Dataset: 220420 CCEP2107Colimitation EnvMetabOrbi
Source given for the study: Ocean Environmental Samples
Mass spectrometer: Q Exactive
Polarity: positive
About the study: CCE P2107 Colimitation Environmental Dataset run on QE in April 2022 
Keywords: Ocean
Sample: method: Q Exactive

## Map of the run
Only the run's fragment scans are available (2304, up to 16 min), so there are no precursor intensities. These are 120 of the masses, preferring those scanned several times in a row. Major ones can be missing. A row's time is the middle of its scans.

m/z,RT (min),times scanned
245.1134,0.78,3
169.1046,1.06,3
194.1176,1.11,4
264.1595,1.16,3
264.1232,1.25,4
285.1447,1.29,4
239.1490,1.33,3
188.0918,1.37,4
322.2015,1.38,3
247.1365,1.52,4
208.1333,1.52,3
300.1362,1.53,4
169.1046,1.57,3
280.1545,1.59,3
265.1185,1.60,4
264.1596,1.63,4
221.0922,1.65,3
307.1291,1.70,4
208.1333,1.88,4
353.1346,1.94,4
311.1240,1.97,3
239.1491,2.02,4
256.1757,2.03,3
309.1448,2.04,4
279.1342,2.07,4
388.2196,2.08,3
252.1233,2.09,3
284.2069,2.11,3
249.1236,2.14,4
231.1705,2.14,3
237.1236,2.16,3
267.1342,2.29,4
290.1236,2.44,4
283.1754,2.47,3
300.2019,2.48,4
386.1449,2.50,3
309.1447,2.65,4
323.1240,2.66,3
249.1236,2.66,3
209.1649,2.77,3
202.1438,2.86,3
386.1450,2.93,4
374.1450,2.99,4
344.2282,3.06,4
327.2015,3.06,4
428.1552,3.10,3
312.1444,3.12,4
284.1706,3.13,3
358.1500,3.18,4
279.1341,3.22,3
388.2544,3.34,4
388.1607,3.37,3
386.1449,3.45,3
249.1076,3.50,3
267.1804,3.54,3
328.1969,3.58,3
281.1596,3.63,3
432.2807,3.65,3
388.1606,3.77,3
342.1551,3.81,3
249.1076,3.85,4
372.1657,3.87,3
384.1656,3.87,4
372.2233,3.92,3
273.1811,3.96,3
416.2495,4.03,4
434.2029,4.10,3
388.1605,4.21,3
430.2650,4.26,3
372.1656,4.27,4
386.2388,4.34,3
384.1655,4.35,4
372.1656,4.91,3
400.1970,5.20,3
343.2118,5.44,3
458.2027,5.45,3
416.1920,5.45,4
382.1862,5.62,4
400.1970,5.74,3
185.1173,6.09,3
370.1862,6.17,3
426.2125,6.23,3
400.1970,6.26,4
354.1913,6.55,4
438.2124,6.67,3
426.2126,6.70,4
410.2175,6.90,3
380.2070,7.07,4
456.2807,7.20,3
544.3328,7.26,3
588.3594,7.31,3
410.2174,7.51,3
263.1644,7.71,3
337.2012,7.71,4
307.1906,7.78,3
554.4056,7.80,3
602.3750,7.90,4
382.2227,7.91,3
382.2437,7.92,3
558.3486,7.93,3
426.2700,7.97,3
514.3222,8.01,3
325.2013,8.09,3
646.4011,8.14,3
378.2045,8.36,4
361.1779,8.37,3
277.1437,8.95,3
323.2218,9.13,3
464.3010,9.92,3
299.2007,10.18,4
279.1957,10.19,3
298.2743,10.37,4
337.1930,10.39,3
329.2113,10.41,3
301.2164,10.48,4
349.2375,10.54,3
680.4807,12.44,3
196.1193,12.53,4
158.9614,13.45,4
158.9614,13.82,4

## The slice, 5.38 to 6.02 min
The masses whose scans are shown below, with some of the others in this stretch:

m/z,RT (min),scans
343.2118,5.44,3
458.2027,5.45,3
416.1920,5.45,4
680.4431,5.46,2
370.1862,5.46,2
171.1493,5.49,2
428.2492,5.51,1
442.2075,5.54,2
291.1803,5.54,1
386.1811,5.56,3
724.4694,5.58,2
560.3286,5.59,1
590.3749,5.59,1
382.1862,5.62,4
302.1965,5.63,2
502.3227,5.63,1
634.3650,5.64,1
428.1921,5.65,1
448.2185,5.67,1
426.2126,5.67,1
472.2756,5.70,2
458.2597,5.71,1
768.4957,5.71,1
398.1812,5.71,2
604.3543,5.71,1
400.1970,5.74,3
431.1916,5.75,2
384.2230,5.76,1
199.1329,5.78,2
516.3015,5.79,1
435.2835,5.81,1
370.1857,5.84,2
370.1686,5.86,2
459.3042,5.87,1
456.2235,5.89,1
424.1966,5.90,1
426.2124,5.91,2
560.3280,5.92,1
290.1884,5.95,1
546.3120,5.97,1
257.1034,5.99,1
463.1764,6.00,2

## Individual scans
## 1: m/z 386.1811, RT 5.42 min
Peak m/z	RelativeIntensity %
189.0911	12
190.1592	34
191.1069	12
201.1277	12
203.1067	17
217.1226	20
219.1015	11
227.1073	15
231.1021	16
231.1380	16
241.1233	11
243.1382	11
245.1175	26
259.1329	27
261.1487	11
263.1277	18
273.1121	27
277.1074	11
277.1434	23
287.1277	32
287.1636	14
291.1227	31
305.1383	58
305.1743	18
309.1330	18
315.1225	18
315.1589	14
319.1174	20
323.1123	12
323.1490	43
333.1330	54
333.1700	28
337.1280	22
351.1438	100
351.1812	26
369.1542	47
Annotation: Composition C18H28NO8+; not identified further. Estimated probability 1.00.
Assigned peaks:
- m/z 369.1542 C18H25O8+ (loss of NH3)
- m/z 351.1438 C18H23O7+ (loss of H2O + NH3)
- m/z 337.1280 C17H21O7+
- m/z 333.1330 C18H21O6+ (loss of 2 H2O + NH3)
- m/z 323.1490 C17H23O6+ (loss of CH5NO2)
- m/z 323.1123 C16H19O7+
- m/z 319.1174 C17H19O6+
- m/z 315.1225 C18H19O5+
- m/z 309.1330 C16H21O6+ (loss of C2H7NO2)
- m/z 305.1383 C17H21O5+
- m/z 291.1227 C16H19O5+
- m/z 287.1277 C17H19O4+
- m/z 277.1434 C16H21O4+
- m/z 277.1074 C15H17O5+
- m/z 273.1121 C16H17O4+
- m/z 263.1277 C15H19O4+
- m/z 261.1487 C16H21O3+
- m/z 259.1329 C16H19O3+
- m/z 245.1175 C15H17O3+
- m/z 243.1382 C16H19O2+
- m/z 241.1233 C16H17O2+
- m/z 231.1380 C15H19O2+
- m/z 227.1073 C15H15O2+
- m/z 219.1015 C13H15O3+
- m/z 217.1226 C14H17O2+
- m/z 203.1067 C13H15O2+
- m/z 201.1277 C14H17O+
- m/z 191.1069 C12H15O2+
- m/z 190.1592 C13H20N+
- m/z 189.0911 C12H13O2+

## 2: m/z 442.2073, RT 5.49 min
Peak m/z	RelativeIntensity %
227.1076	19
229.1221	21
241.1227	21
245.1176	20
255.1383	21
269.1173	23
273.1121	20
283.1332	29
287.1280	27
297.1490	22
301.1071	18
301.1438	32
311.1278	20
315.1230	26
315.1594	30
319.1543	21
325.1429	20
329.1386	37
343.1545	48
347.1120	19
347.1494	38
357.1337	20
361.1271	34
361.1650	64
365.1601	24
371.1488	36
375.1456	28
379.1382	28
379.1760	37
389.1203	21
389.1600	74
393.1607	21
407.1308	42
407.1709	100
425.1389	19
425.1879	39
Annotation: C21H32NO9+; most likely C21H28O9 as [M+NH4]+. No structure assigned. Estimated probability 0.98.
Assigned peaks:
- m/z 407.1709 C21H27O8+ (loss of H2O + NH3)
- m/z 389.1600 C21H25O7+ (loss of 2 H2O + NH3)
- m/z 379.1760 C20H27O7+ (loss of CH5NO2)
- m/z 379.1382 C19H23O8+
- m/z 371.1488 C21H23O6+
- m/z 365.1601 C19H25O7+ (loss of C2H7NO2)
- m/z 361.1650 C20H25O6+
- m/z 357.1337 C20H21O6+
- m/z 347.1494 C19H23O6+
- m/z 347.1120 C18H19O7+
- m/z 343.1545 C20H23O5+
- m/z 329.1386 C19H21O5+
- m/z 325.1429 C20H21O4+
- m/z 319.1543 C18H23O5+
- m/z 315.1594 C19H23O4+
- m/z 315.1230 C18H19O5+
- m/z 311.1278 C19H19O4+
- m/z 301.1438 C18H21O4+
- m/z 297.1490 C19H21O3+
- m/z 283.1332 C18H19O3+
- m/z 245.1176 C15H17O3+
- m/z 241.1227 C16H17O2+
- m/z 229.1221 C15H17O2+
- m/z 227.1076 C15H15O2+

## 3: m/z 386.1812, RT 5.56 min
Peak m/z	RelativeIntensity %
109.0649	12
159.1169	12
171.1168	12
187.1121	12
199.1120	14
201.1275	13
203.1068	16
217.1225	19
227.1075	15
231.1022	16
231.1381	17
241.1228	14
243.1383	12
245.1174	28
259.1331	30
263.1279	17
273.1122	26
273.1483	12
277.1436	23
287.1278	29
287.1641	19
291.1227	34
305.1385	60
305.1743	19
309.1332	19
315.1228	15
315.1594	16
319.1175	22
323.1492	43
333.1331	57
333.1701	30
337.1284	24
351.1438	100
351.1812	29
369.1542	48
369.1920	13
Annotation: C18H28NO8+; most likely C18H24O8 as [M+NH4]+. No structure assigned. Estimated probability 0.98.
Assigned peaks:
- m/z 369.1542 C18H25O8+ (loss of NH3)
- m/z 351.1438 C18H23O7+ (loss of H2O + NH3)
- m/z 337.1284 C17H21O7+
- m/z 333.1331 C18H21O6+ (loss of 2 H2O + NH3)
- m/z 323.1492 C17H23O6+ (loss of CH5NO2)
- m/z 319.1175 C17H19O6+
- m/z 315.1228 C18H19O5+
- m/z 309.1332 C16H21O6+ (loss of C2H7NO2)
- m/z 305.1385 C17H21O5+
- m/z 291.1227 C16H19O5+
- m/z 287.1278 C17H19O4+
- m/z 277.1436 C16H21O4+
- m/z 273.1483 C17H21O3+
- m/z 273.1122 C16H17O4+
- m/z 263.1279 C15H19O4+
- m/z 259.1331 C16H19O3+
- m/z 245.1174 C15H17O3+
- m/z 243.1383 C16H19O2+
- m/z 241.1228 C16H17O2+
- m/z 231.1381 C15H19O2+
- m/z 227.1075 C15H15O2+
- m/z 217.1225 C14H17O2+
- m/z 203.1068 C13H15O2+
- m/z 201.1275 C14H17O+
- m/z 199.1120 C14H15O+
- m/z 187.1121 C13H15O+
- m/z 171.1168 C13H15+
- m/z 159.1169 C12H15+
- m/z 109.0649 C7H9O+

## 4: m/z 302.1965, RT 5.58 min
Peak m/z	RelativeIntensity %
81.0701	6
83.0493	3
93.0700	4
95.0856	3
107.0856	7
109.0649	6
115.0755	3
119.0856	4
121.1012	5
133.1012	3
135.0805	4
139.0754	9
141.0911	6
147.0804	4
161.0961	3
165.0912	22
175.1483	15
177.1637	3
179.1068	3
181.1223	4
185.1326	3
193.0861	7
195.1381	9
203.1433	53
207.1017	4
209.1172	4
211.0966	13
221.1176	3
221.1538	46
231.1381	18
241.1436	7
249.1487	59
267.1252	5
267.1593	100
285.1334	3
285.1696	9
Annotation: C15H28NO5+; most likely C15H24O5 as [M+NH4]+. No structure assigned. Estimated probability 1.00.
Assigned peaks:
- m/z 285.1696 C15H25O5+ (loss of NH3)
- m/z 267.1593 C15H23O4+ (loss of H2O + NH3)
- m/z 249.1487 C15H21O3+ (loss of 2 H2O + NH3)
- m/z 241.1436 C13H21O4+ (loss of C2H7NO)
- m/z 231.1381 C15H19O2+
- m/z 221.1538 C14H21O2+
- m/z 203.1433 C14H19O+
- m/z 195.1381 C12H19O2+
- m/z 181.1223 C11H17O2+
- m/z 175.1483 C13H19+
- m/z 165.0912 C10H13O2+
- m/z 147.0804 C10H11O+
- m/z 141.0911 C8H13O2+
- m/z 139.0754 C8H11O2+
- m/z 121.1012 C9H13+
- m/z 119.0856 C9H11+
- m/z 109.0649 C7H9O+
- m/z 107.0856 C8H11+
- m/z 81.0701 C6H9+

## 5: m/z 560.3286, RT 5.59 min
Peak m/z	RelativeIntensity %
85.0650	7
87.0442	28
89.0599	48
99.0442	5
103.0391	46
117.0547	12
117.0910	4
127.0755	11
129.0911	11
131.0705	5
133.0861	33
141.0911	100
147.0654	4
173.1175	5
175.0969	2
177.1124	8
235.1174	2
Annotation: C24H50NO13+; most likely C24H46O13 as [M+NH4]+. No structure assigned. Estimated probability 0.98.
Assigned peaks:
- m/z 177.1124 C8H17O4+
- m/z 173.1175 C9H17O3+
- m/z 147.0654 C6H11O4+
- m/z 141.0911 C8H13O2+
- m/z 133.0861 C6H13O3+
- m/z 131.0705 C6H11O3+
- m/z 129.0911 C7H13O2+
- m/z 127.0755 C7H11O2+
- m/z 117.0547 C5H9O3+
- m/z 103.0391 C4H7O3+
- m/z 99.0442 C5H7O2+
- m/z 89.0599 C4H9O2+
- m/z 87.0442 C4H7O2+
- m/z 85.0650 C5H9O+

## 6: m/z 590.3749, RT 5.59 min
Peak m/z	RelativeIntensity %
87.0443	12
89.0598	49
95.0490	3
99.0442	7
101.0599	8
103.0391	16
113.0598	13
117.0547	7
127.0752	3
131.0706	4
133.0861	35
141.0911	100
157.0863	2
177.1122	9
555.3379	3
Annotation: C26H56NO13+; most likely C26H52O13 as [M+NH4]+. No structure assigned. Estimated probability 0.98.
Assigned peaks:
- m/z 177.1122 C8H17O4+
- m/z 141.0911 C8H13O2+
- m/z 133.0861 C6H13O3+
- m/z 117.0547 C5H9O3+
- m/z 113.0598 C6H9O2+
- m/z 103.0391 C4H7O3+
- m/z 101.0599 C5H9O2+
- m/z 99.0442 C5H7O2+
- m/z 89.0598 C4H9O2+
- m/z 87.0443 C4H7O2+

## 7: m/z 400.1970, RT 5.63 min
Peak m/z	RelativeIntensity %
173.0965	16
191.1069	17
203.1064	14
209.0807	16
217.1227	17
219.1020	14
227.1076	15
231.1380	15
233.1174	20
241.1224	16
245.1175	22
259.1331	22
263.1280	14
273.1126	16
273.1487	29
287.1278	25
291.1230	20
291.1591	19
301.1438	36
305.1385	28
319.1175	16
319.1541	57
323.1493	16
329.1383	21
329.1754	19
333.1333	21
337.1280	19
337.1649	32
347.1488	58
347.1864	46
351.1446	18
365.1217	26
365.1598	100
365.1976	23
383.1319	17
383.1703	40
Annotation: C19H30NO8+; most likely C19H26O8 as [M+NH4]+. No structure assigned. Estimated probability 0.94.
Assigned peaks:
- m/z 383.1703 C19H27O8+ (loss of NH3)
- m/z 365.1598 C19H25O7+ (loss of H2O + NH3)
- m/z 351.1446 C18H23O7+
- m/z 347.1488 C19H23O6+ (loss of 2 H2O + NH3)
- m/z 337.1649 C18H25O6+ (loss of CH5NO2)
- m/z 337.1280 C17H21O7+
- m/z 333.1333 C18H21O6+
- m/z 329.1383 C19H21O5+
- m/z 323.1493 C17H23O6+ (loss of C2H7NO2)
- m/z 319.1541 C18H23O5+
- m/z 319.1175 C17H19O6+
- m/z 305.1385 C17H21O5+
- m/z 301.1438 C18H21O4+
- m/z 291.1591 C17H23O4+
- m/z 291.1230 C16H19O5+
- m/z 287.1278 C17H19O4+
- m/z 273.1487 C17H21O3+
- m/z 273.1126 C16H17O4+
- m/z 263.1280 C15H19O4+
- m/z 259.1331 C16H19O3+
- m/z 241.1224 C16H17O2+
- m/z 233.1174 C14H17O3+
- m/z 231.1380 C15H19O2+
- m/z 219.1020 C13H15O3+
- m/z 217.1227 C14H17O2+
- m/z 209.0807 C11H13O4+
- m/z 203.1064 C13H15O2+
- m/z 191.1069 C12H15O2+
- m/z 173.0965 C12H13O+

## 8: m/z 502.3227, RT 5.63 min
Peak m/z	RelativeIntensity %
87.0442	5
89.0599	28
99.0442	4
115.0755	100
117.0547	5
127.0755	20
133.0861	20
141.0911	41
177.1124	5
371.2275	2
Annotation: C22H48NO11+; most likely C22H44O11 as [M+NH4]+. No structure assigned. Estimated probability 0.99.
Assigned peaks:
- m/z 177.1124 C8H17O4+
- m/z 141.0911 C8H13O2+
- m/z 133.0861 C6H13O3+
- m/z 127.0755 C7H11O2+
- m/z 117.0547 C5H9O3+
- m/z 115.0755 C6H11O2+
- m/z 89.0599 C4H9O2+
- m/z 87.0442 C4H7O2+

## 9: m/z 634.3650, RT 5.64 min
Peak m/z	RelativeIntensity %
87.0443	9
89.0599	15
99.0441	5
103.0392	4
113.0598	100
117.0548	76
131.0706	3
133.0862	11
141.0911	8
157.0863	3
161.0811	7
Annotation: C27H56NO15+; most likely C27H52O15 as [M+NH4]+. No structure assigned. Estimated probability 0.99. Likely class: Carboxylic acids and derivatives.
Assigned peaks:
- m/z 161.0811 C7H13O4+
- m/z 141.0911 C8H13O2+
- m/z 133.0862 C6H13O3+
- m/z 117.0548 C5H9O3+
- m/z 113.0598 C6H9O2+
- m/z 99.0441 C5H7O2+
- m/z 89.0599 C4H9O2+
- m/z 87.0443 C4H7O2+

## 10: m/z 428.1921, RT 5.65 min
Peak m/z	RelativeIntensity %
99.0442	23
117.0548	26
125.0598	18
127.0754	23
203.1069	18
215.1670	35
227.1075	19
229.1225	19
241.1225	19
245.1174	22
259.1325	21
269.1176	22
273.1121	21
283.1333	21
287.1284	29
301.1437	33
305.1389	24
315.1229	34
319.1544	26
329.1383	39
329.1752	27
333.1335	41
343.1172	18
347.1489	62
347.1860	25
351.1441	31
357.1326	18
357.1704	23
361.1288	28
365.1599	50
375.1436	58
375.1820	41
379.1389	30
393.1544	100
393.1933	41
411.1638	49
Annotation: Composition C20H30NO9+; not identified further. Estimated probability 1.00.
Assigned peaks:
- m/z 393.1544 C20H25O8+ (loss of H2O + NH3)
- m/z 379.1389 C19H23O8+
- m/z 375.1436 C20H23O7+ (loss of 2 H2O + NH3)
- m/z 365.1599 C19H25O7+ (loss of CH5NO2)
- m/z 361.1288 C19H21O7+
- m/z 357.1326 C20H21O6+
- m/z 351.1441 C18H23O7+ (loss of C2H7NO2)
- m/z 347.1489 C19H23O6+
- m/z 343.1172 C19H19O6+
- m/z 333.1335 C18H21O6+
- m/z 329.1383 C19H21O5+
- m/z 319.1544 C18H23O5+
- m/z 315.1229 C18H19O5+
- m/z 305.1389 C17H21O5+
- m/z 301.1437 C18H21O4+
- m/z 287.1284 C17H19O4+
- m/z 283.1333 C18H19O3+
- m/z 269.1176 C17H17O3+
- m/z 259.1325 C16H19O3+
- m/z 245.1174 C15H17O3+
- m/z 229.1225 C15H17O2+
- m/z 227.1075 C15H15O2+
- m/z 215.1670 C15H21N+•
- m/z 203.1069 C13H15O2+
- m/z 127.0754 C7H11O2+
- m/z 125.0598 C7H9O2+
- m/z 117.0548 C5H9O3+
- m/z 99.0442 C5H7O2+

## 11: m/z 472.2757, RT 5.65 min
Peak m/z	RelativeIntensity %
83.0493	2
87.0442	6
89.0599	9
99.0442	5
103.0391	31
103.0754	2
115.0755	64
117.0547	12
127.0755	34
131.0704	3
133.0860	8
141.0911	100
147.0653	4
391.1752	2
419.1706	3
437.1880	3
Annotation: C20H42NO11+; most likely C20H38O11 as [M+NH4]+. No structure assigned. Estimated probability 0.95.
Assigned peaks:
- m/z 141.0911 C8H13O2+
- m/z 133.0860 C6H13O3+
- m/z 127.0755 C7H11O2+
- m/z 117.0547 C5H9O3+
- m/z 115.0755 C6H11O2+
- m/z 103.0391 C4H7O3+
- m/z 99.0442 C5H7O2+
- m/z 89.0599 C4H9O2+
- m/z 87.0442 C4H7O2+

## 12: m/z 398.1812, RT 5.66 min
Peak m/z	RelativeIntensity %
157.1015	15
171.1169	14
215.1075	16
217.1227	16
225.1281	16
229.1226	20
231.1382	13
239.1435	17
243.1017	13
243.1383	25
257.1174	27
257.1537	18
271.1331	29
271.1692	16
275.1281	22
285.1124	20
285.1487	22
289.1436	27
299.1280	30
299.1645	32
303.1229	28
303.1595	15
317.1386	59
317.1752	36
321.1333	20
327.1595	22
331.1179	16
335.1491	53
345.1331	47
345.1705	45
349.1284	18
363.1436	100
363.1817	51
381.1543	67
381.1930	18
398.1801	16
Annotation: C19H28NO8+; most likely C19H24O8 as [M+NH4]+. No structure assigned. Estimated probability 0.99.
Assigned peaks:
- m/z 398.1801 C19H28NO8+ precursor
- m/z 381.1543 C19H25O8+ (loss of NH3)
- m/z 363.1436 C19H23O7+ (loss of H2O + NH3)
- m/z 349.1284 C18H21O7+
- m/z 345.1331 C19H21O6+ (loss of 2 H2O + NH3)
- m/z 335.1491 C18H23O6+ (loss of CH5NO2)
- m/z 331.1179 C18H19O6+
- m/z 321.1333 C17H21O6+ (loss of C2H7NO2)
- m/z 317.1386 C18H21O5+
- m/z 303.1595 C18H23O4+ (loss of CH5NO4)
- m/z 303.1229 C17H19O5+
- m/z 299.1280 C18H19O4+
- m/z 289.1436 C17H21O4+
- m/z 285.1487 C18H21O3+
- m/z 285.1124 C17H17O4+
- m/z 275.1281 C16H19O4+
- m/z 271.1692 C18H23O2+
- m/z 271.1331 C17H19O3+
- m/z 257.1537 C17H21O2+
- m/z 257.1174 C16H17O3+
- m/z 243.1383 C16H19O2+
- m/z 239.1435 C17H19O+
- m/z 231.1382 C15H19O2+
- m/z 229.1226 C15H17O2+
- m/z 225.1281 C16H17O+
- m/z 217.1227 C14H17O2+
- m/z 215.1075 C14H15O2+
- m/z 171.1169 C13H15+
- m/z 157.1015 C12H13+

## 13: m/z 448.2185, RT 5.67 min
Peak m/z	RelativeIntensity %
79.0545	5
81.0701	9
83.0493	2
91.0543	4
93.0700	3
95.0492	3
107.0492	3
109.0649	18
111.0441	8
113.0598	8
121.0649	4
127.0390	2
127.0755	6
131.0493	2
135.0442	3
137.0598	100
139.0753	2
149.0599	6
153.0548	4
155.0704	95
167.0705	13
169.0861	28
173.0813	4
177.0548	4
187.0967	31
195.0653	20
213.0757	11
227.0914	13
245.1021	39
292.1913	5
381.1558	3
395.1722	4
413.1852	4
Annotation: C20H34NO10+; most likely C20H30O10 as [M+NH4]+. No structure assigned. Estimated probability 0.98.
Assigned peaks:
- m/z 292.1913 C17H26NO3+
- m/z 245.1021 C11H17O6+
- m/z 227.0914 C11H15O5+
- m/z 213.0757 C10H13O5+
- m/z 195.0653 C10H11O4+
- m/z 187.0967 C9H15O4+
- m/z 173.0813 C8H13O4+
- m/z 169.0861 C9H13O3+
- m/z 167.0705 C9H11O3+
- m/z 155.0704 C8H11O3+
- m/z 149.0599 C9H9O2+
- m/z 137.0598 C8H9O2+
- m/z 127.0755 C7H11O2+
- m/z 121.0649 C8H9O+
- m/z 113.0598 C6H9O2+
- m/z 111.0441 C6H7O2+
- m/z 109.0649 C7H9O+
- m/z 81.0701 C6H9+
- m/z 79.0545 C6H7+

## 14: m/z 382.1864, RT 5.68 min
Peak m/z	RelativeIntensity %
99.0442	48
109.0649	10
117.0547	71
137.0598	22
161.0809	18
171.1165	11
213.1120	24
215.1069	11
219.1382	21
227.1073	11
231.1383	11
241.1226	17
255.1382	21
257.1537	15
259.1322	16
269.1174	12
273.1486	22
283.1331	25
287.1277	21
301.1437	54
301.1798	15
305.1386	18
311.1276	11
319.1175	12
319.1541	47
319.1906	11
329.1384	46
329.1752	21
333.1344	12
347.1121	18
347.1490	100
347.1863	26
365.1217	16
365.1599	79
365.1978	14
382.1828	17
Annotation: C19H28NO7+; most likely C19H24O7 as [M+NH4]+. No structure assigned. Estimated probability 0.98.
Assigned peaks:
- m/z 382.1828 C19H28NO7+ precursor
- m/z 365.1599 C19H25O7+ (loss of NH3)
- m/z 347.1490 C19H23O6+ (loss of H2O + NH3)
- m/z 333.1344 C18H21O6+
- m/z 329.1384 C19H21O5+ (loss of 2 H2O + NH3)
- m/z 319.1541 C18H23O5+ (loss of CH5NO2)
- m/z 319.1175 C17H19O6+
- m/z 311.1276 C19H19O4+
- m/z 305.1386 C17H21O5+ (loss of C2H7NO2)
- m/z 301.1437 C18H21O4+
- m/z 287.1277 C17H19O4+
- m/z 283.1331 C18H19O3+
- m/z 273.1486 C17H21O3+
- m/z 269.1174 C17H17O3+
- m/z 259.1322 C16H19O3+
- m/z 257.1537 C17H21O2+
- m/z 255.1382 C17H19O2+
- m/z 241.1226 C16H17O2+
- m/z 231.1383 C15H19O2+
- m/z 219.1382 C14H19O2+
- m/z 215.1069 C14H15O2+
- m/z 213.1120 C11H17O4+
- m/z 171.1165 C13H15+
- m/z 161.0809 C7H13O4+
- m/z 137.0598 C8H9O2+
- m/z 117.0547 C5H9O3+
- m/z 109.0649 C7H9O+
- m/z 99.0442 C5H7O2+

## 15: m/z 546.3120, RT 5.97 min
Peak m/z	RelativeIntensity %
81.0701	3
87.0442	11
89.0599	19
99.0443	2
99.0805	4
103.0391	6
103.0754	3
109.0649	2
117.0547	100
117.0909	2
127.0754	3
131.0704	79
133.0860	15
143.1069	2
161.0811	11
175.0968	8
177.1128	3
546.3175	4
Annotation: C23H48NO13+; most likely C23H44O13 as [M+NH4]+. No structure assigned. Estimated probability 0.94. Likely class: Carboxylic acids and derivatives.
Candidates for C23H44O13 [M+NH4]+, with the chance of each:
- 0.18 COC(=O)CCOCCOCCOCCOCCOCCOCCOCCOCCOCCC(=O)O
- 0.06 COC(=O)CCOCCOCCOCCOCCOCCOCCOCCOCCOCC(=O)OC
- 0.76 not listed
Assigned peaks:
- m/z 546.3175 C23H48NO13+ precursor
- m/z 175.0968 C8H15O4+
- m/z 161.0811 C7H13O4+
- m/z 133.0860 C6H13O3+
- m/z 131.0704 C6H11O3+
- m/z 117.0547 C5H9O3+
- m/z 103.0391 C4H7O3+
- m/z 89.0599 C4H9O2+
- m/z 87.0442 C4H7O2+

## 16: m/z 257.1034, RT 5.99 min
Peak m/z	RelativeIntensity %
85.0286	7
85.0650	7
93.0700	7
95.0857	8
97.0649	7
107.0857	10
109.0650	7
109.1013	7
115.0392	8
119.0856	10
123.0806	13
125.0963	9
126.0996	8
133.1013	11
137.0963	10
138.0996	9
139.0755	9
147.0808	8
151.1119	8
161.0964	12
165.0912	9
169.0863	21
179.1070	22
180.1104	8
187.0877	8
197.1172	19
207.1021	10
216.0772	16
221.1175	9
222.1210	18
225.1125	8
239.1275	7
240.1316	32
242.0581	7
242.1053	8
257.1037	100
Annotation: Tentative composition C13H13N4O2+. The call may need more than this one scan.

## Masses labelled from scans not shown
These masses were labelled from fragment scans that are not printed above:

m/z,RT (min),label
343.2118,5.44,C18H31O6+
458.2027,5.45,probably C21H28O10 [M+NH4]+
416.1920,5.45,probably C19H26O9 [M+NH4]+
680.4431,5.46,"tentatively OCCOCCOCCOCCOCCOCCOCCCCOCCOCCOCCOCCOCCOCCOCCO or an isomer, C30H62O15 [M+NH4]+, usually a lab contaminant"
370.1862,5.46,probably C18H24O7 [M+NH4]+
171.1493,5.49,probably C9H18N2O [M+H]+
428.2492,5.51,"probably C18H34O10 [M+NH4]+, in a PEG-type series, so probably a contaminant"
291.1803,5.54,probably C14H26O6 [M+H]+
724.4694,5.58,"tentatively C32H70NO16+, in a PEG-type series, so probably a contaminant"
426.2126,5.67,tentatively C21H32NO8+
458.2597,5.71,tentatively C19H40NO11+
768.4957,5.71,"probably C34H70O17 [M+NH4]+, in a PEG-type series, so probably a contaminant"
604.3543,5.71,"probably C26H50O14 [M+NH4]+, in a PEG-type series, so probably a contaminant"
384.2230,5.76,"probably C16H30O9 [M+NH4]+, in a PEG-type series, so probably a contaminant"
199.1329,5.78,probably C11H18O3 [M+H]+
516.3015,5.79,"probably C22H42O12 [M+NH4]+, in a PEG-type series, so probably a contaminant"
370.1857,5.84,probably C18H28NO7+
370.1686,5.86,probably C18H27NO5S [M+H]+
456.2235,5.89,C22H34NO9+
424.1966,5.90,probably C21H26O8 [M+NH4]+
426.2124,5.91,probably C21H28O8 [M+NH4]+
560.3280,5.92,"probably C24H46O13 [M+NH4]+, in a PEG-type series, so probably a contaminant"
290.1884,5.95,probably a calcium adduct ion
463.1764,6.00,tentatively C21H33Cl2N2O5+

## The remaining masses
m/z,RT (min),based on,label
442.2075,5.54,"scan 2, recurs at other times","probably C21H28O9 [M+NH4]+ (perhaps background, or a peak's tail)"
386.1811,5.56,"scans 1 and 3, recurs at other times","probably C18H24O8 [M+NH4]+ (perhaps background, or a peak's tail)"
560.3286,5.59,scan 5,"probably C24H46O13 [M+NH4]+, in a PEG-type series, so probably a contaminant"
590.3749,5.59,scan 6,"probably C26H52O13 [M+NH4]+, in a PEG-type series, so probably a contaminant"
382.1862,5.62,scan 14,probably C19H24O7 [M+NH4]+
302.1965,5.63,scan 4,probably C15H24O5 [M+NH4]+
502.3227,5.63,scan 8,"probably C22H44O11 [M+NH4]+, in a PEG-type series, so probably a contaminant"
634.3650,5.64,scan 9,probably C27H52O15 [M+NH4]+
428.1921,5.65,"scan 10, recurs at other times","C20H30NO9+ (perhaps background, or a peak's tail)"
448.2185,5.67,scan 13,probably C20H30O10 [M+NH4]+
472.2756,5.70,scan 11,"probably C20H38O11 [M+NH4]+, in a PEG-type series, so probably a contaminant"
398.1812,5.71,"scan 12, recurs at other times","probably C19H24O8 [M+NH4]+ (perhaps background, or a peak's tail)"
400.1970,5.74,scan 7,probably C19H26O8 [M+NH4]+
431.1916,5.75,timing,probably [M+H]+ of the molecule that gives 448.2185 (C20H30O10)
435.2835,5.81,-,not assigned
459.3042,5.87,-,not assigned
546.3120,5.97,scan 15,probably C23H44O13 [M+NH4]+
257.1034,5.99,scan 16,tentatively C13H13N4O2+

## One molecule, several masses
- At 5.67 min, 2 masses probably come from one molecule, C20H30O10: 448.2185 [M+NH4]+ and 431.1916 [M+H]+.